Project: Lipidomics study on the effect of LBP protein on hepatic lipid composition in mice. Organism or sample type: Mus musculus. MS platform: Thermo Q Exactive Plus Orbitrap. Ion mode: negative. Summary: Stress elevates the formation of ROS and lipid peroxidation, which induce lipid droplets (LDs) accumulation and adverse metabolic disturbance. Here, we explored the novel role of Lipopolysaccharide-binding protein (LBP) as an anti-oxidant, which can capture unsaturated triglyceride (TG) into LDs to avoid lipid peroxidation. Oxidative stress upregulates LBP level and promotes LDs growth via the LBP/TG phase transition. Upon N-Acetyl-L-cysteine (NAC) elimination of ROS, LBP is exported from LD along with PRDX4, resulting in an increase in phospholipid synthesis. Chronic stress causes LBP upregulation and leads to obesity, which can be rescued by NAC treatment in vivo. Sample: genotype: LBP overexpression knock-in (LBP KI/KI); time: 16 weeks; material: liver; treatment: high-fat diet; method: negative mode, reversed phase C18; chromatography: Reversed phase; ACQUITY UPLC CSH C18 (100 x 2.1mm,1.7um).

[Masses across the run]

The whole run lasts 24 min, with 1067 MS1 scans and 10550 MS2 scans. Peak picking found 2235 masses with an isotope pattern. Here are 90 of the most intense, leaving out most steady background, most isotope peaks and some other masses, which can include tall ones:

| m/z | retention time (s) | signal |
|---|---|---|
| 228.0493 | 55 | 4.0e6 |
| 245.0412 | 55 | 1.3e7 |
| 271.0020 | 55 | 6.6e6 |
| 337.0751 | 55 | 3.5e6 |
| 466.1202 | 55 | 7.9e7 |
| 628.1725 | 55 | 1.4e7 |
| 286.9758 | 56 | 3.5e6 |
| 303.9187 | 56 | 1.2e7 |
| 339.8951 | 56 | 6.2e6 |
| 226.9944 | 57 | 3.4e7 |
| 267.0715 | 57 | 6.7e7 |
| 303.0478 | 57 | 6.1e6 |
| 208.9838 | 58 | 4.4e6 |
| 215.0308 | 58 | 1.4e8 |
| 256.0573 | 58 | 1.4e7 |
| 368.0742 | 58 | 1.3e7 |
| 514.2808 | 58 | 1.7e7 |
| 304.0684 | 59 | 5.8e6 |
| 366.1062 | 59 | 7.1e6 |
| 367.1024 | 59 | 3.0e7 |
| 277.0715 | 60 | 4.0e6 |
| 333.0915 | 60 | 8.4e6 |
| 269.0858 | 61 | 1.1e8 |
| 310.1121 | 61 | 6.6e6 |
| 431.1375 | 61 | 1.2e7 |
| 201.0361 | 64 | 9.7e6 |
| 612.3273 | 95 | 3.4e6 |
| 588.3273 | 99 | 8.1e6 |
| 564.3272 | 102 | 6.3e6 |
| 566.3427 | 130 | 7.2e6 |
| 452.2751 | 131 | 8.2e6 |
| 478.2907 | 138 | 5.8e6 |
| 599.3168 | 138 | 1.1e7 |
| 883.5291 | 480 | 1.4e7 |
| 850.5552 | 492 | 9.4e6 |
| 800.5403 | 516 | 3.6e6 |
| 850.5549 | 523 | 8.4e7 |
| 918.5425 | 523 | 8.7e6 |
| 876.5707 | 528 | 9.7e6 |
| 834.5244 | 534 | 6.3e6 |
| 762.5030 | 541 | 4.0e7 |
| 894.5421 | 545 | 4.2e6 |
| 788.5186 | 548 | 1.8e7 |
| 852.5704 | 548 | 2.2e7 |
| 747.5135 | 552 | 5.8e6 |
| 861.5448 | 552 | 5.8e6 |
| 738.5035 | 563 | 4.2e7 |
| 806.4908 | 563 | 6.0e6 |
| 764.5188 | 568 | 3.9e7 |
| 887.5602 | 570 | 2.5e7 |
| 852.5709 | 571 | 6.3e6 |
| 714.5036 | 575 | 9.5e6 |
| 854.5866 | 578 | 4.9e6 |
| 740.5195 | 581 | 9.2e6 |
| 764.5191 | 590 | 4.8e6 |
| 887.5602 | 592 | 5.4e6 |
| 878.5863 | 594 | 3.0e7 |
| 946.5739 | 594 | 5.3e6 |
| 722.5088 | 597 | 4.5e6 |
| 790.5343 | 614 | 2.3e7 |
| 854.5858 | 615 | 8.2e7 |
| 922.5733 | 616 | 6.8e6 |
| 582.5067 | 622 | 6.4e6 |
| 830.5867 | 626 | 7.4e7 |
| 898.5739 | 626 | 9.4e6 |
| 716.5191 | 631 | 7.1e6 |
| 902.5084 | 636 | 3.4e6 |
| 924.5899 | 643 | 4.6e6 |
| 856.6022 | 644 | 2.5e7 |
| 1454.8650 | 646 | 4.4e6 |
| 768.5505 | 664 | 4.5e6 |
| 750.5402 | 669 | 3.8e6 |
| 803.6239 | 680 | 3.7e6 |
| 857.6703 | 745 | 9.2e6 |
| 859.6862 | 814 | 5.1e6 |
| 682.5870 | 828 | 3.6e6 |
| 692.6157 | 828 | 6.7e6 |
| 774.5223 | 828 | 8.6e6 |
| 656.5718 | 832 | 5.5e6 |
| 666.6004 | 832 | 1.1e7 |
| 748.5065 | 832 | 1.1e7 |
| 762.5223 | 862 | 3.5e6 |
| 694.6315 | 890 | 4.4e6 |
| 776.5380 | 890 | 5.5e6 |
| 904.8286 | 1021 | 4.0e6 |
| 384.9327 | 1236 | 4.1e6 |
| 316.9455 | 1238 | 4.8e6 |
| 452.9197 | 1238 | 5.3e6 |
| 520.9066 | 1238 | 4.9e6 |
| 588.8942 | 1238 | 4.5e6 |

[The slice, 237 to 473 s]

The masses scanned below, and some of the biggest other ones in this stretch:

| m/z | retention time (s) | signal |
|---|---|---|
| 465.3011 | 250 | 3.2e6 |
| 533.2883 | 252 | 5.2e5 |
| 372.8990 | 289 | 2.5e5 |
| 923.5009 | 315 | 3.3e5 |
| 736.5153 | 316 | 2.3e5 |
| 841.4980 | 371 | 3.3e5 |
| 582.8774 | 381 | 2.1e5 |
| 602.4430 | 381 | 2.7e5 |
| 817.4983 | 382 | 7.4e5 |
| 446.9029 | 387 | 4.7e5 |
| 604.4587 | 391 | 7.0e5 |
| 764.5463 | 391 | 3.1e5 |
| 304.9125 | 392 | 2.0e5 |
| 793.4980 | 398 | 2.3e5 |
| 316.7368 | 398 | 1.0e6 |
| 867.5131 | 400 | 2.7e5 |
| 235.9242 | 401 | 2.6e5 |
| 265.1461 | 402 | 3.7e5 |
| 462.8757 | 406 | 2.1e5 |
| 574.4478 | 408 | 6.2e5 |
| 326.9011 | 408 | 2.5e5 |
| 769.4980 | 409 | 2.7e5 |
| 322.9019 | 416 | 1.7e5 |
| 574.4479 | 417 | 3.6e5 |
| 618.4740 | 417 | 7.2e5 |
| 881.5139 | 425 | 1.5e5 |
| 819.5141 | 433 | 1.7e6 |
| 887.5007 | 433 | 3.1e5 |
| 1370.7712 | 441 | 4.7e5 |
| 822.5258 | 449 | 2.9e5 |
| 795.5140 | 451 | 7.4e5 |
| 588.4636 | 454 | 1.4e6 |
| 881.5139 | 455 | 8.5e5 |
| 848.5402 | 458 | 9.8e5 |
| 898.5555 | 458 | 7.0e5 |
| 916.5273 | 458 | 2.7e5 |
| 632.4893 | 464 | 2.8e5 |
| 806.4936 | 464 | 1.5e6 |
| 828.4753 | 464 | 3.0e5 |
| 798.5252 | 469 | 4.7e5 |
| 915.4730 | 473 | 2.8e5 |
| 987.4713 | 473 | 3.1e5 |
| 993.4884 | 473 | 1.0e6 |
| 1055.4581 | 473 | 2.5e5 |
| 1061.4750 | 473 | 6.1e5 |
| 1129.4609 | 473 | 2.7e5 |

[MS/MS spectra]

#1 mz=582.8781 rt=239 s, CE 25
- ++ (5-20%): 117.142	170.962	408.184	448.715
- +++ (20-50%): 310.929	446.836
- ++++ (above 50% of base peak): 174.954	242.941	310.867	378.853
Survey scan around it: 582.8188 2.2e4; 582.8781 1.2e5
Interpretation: Reads as inorganic or metal-containing ion.

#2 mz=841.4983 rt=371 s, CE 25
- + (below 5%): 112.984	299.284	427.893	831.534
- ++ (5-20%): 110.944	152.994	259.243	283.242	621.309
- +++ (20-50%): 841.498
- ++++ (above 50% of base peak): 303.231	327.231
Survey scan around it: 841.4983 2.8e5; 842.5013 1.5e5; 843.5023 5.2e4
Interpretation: Lipid: PG 20:4_22:6 (C48H75O10P, [M-H]-).
Peaks:
  841.498 = C48H74O10P- precursor
  327.231 = C22H31O2-
  303.231 = C20H31O2-
  283.242 = C21H31-
  152.994 = C3H6O5P-

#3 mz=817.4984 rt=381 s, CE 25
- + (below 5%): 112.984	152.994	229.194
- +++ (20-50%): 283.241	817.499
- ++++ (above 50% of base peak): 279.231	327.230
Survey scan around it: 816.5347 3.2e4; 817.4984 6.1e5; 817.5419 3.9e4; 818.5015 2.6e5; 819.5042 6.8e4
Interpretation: Fragments are those of a phosphatidylglycerol (or its isomer BMP). Mass fits PG 18:2_22:6, C46H75O10P, as [M-H]-.
Peaks:
  817.499 = C46H74O10P- precursor
  327.230 = C22H31O2-
  283.241 = C21H31-
  279.231 = C18H31O2-

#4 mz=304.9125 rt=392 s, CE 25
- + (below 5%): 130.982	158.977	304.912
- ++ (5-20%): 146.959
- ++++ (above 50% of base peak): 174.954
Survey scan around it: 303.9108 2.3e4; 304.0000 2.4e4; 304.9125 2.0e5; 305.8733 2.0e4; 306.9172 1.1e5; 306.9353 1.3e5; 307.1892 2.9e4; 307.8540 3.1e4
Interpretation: Reads as inorganic or metal-containing ion. A better scan would help confirm this.

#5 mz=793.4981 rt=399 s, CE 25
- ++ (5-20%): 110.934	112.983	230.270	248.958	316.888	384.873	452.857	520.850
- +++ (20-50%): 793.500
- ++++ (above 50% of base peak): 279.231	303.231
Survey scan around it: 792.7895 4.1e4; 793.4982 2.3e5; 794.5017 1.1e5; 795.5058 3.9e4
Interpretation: Ion formula probably C44H74O10P-.
Peaks:
  793.500 = C44H74O10P- precursor
  303.231 = C20H31O2-
  279.231 = C18H31O2-

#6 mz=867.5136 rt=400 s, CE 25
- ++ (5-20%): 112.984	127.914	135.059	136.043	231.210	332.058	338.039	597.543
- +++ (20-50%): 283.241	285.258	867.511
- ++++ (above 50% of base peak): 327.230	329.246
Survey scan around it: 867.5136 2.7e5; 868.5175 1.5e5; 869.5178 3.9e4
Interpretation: Ion C50H76O10P-, likely [M-H]- of C50H77O10P; structure open. Class: Glycerophospholipids.
Peaks:
  867.511 = C50H76O10P- precursor
  329.246 = C22H33O2-
  327.230 = C22H31O2-
  285.258 = C21H33-
  283.241 = C21H31-
  231.210 = C17H27-

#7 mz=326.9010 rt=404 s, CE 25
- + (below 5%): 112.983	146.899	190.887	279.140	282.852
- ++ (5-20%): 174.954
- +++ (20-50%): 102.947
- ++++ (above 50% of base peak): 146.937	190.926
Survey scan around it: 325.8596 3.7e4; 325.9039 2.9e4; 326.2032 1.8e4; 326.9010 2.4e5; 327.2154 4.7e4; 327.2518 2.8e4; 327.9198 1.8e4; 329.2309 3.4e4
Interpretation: Reads as inorganic or metal-containing ion.

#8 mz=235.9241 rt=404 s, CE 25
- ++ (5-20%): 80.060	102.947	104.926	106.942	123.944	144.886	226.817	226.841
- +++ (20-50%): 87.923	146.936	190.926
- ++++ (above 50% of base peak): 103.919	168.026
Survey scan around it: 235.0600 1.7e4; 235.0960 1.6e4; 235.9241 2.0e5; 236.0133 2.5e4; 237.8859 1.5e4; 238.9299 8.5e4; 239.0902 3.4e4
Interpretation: Reads as inorganic or metal-containing ion.

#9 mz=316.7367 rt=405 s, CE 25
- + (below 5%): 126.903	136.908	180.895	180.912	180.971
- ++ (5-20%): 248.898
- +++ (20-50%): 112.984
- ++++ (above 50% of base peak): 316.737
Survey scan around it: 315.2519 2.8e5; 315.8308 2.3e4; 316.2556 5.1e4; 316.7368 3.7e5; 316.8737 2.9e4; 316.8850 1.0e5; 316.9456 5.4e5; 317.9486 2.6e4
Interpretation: Reads as inorganic or metal-containing ion. The spectrum may be mixed.

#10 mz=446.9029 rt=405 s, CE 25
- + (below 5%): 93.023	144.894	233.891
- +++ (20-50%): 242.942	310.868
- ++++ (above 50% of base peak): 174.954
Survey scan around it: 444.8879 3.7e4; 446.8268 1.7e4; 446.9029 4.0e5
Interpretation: Reads as inorganic or metal-containing ion.

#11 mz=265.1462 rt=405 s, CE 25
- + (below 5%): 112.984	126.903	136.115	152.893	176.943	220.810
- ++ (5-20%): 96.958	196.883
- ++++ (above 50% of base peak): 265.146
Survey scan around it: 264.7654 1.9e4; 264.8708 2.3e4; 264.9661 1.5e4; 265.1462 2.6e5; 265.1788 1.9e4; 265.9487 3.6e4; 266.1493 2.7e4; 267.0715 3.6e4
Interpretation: Reads as inorganic or metal-containing ion.

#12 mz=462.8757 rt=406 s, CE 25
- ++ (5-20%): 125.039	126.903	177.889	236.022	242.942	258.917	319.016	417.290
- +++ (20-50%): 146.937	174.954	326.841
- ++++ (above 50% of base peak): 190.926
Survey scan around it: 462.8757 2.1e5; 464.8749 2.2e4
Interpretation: Reads as inorganic or metal-containing ion.

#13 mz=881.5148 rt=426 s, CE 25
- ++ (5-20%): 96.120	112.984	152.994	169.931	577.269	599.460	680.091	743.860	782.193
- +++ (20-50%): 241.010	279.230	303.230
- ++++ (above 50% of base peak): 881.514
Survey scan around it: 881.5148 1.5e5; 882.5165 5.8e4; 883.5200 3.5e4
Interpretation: PI 18:2_20:4, C47H79O13P, [M-H]-; phosphatidylinositol by its class-specific fragments. Chain lengths come from the fragments; sn-positions and double-bond positions are open.
Peaks:
  881.514 = C47H78O13P- precursor
  599.460 = C31H68O8P-
  303.230 = C20H31O2-
  279.230 = C18H31O2-
  241.010 = C6H10O8P-

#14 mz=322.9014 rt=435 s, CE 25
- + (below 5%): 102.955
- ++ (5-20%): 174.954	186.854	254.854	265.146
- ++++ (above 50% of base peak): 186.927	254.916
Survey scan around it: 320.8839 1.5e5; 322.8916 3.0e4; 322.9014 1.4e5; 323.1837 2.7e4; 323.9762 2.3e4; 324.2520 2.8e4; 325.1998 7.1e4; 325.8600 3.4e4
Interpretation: Reads as inorganic or metal-containing ion.

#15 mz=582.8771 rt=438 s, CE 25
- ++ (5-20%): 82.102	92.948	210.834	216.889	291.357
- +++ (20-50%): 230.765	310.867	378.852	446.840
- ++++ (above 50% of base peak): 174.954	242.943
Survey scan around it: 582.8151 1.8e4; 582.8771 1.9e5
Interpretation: Reads as inorganic or metal-containing ion.

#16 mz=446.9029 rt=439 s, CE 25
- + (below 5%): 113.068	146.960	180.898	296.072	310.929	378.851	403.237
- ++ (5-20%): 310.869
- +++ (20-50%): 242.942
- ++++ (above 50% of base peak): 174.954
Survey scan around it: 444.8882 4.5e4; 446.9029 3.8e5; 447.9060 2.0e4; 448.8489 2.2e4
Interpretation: Reads as inorganic or metal-containing ion.

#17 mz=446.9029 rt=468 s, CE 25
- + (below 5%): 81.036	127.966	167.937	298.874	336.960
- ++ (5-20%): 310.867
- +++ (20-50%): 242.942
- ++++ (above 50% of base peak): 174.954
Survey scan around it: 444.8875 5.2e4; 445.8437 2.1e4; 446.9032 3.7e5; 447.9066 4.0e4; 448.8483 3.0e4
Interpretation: Reads as inorganic or metal-containing ion.

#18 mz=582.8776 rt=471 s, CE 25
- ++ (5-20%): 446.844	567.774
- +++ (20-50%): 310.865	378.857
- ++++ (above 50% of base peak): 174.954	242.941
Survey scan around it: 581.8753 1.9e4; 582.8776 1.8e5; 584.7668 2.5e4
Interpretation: Reads as inorganic or metal-containing ion.

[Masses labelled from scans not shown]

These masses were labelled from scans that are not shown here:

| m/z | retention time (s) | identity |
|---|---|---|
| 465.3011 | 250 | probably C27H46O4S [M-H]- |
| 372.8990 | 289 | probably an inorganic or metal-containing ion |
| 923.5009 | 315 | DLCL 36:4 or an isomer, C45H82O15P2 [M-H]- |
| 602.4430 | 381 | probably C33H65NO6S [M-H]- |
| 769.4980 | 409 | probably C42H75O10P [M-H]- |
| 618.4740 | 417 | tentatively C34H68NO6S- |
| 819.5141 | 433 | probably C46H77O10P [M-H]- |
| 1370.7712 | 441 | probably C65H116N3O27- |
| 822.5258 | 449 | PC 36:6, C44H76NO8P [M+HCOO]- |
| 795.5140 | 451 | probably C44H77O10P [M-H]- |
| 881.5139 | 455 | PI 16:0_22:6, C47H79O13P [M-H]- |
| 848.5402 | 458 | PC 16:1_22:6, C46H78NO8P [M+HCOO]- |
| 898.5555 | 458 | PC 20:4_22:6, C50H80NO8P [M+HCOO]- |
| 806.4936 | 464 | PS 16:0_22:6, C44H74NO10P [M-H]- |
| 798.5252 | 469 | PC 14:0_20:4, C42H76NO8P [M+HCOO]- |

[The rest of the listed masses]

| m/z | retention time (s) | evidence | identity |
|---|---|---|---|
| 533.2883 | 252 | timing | probably [M-H+HCOONa]- of the molecule that gives 465.3011 (C27H46O4S) |
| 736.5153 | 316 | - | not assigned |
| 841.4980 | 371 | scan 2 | PG 20:4_22:6 or its isomer BMP, C48H75O10P [M-H]- |
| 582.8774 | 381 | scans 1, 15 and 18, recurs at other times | probably an inorganic or metal-containing ion (perhaps background, or a peak's tail) |
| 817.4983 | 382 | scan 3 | PG 18:2_22:6 or its isomer BMP, C46H75O10P [M-H]- |
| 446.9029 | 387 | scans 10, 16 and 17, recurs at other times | probably an inorganic or metal-containing ion (perhaps background, or a peak's tail) |
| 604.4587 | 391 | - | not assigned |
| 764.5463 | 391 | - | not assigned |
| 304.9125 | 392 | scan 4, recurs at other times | probably an inorganic or metal-containing ion (perhaps background, or a peak's tail) |
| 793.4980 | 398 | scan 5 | tentatively C44H74O10P- |
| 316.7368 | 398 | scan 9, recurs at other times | probably an inorganic or metal-containing ion (perhaps background, or a peak's tail) |
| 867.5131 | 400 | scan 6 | probably C50H77O10P [M-H]- |
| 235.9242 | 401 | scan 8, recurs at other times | probably an inorganic or metal-containing ion (perhaps background, or a peak's tail) |
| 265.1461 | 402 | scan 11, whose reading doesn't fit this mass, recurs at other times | not assigned (perhaps background, or a peak's tail) |
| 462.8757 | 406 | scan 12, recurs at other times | probably an inorganic or metal-containing ion (perhaps background, or a peak's tail) |
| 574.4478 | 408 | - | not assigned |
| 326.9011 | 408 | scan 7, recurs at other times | probably an inorganic or metal-containing ion (perhaps background, or a peak's tail) |
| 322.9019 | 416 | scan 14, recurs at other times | probably an inorganic or metal-containing ion (perhaps background, or a peak's tail) |
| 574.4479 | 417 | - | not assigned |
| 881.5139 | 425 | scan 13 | PI 18:2_20:4, C47H79O13P [M-H]- |
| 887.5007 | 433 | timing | probably [M-H+HCOONa]- of the molecule that gives 819.5141 (C46H77O10P) |
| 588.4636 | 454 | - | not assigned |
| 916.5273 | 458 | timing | probably [M+HCOO+HCOONa]- of the molecule that gives 848.5402 (PC 16:1_22:6) |
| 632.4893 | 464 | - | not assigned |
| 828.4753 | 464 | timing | probably [M+Na-2H]- of the molecule that gives 806.4936 (PS 16:0_22:6) |
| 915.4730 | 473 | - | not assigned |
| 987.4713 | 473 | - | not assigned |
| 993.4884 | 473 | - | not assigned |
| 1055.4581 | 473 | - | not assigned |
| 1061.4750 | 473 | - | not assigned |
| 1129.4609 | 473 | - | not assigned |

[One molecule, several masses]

- At 250 s, 2 masses probably come from one molecule, C27H46O4S: 465.3011 [M-H]- and 533.2883 [M-H+HCOONa]-.
- At 433 s, 2 masses probably come from one molecule, C46H77O10P: 819.5141 [M-H]- and 887.5007 [M-H+HCOONa]-.
- At 458 s, 2 masses probably come from one molecule, PC 16:1_22:6 (C46H78NO8P): 848.5402 [M+HCOO]- and 916.5273 [M+HCOO+HCOONa]-.
- At 464 s, 2 masses probably come from one molecule, PS 16:0_22:6 (C44H74NO10P): 806.4936 [M-H]- and 828.4753 [M+Na-2H]-.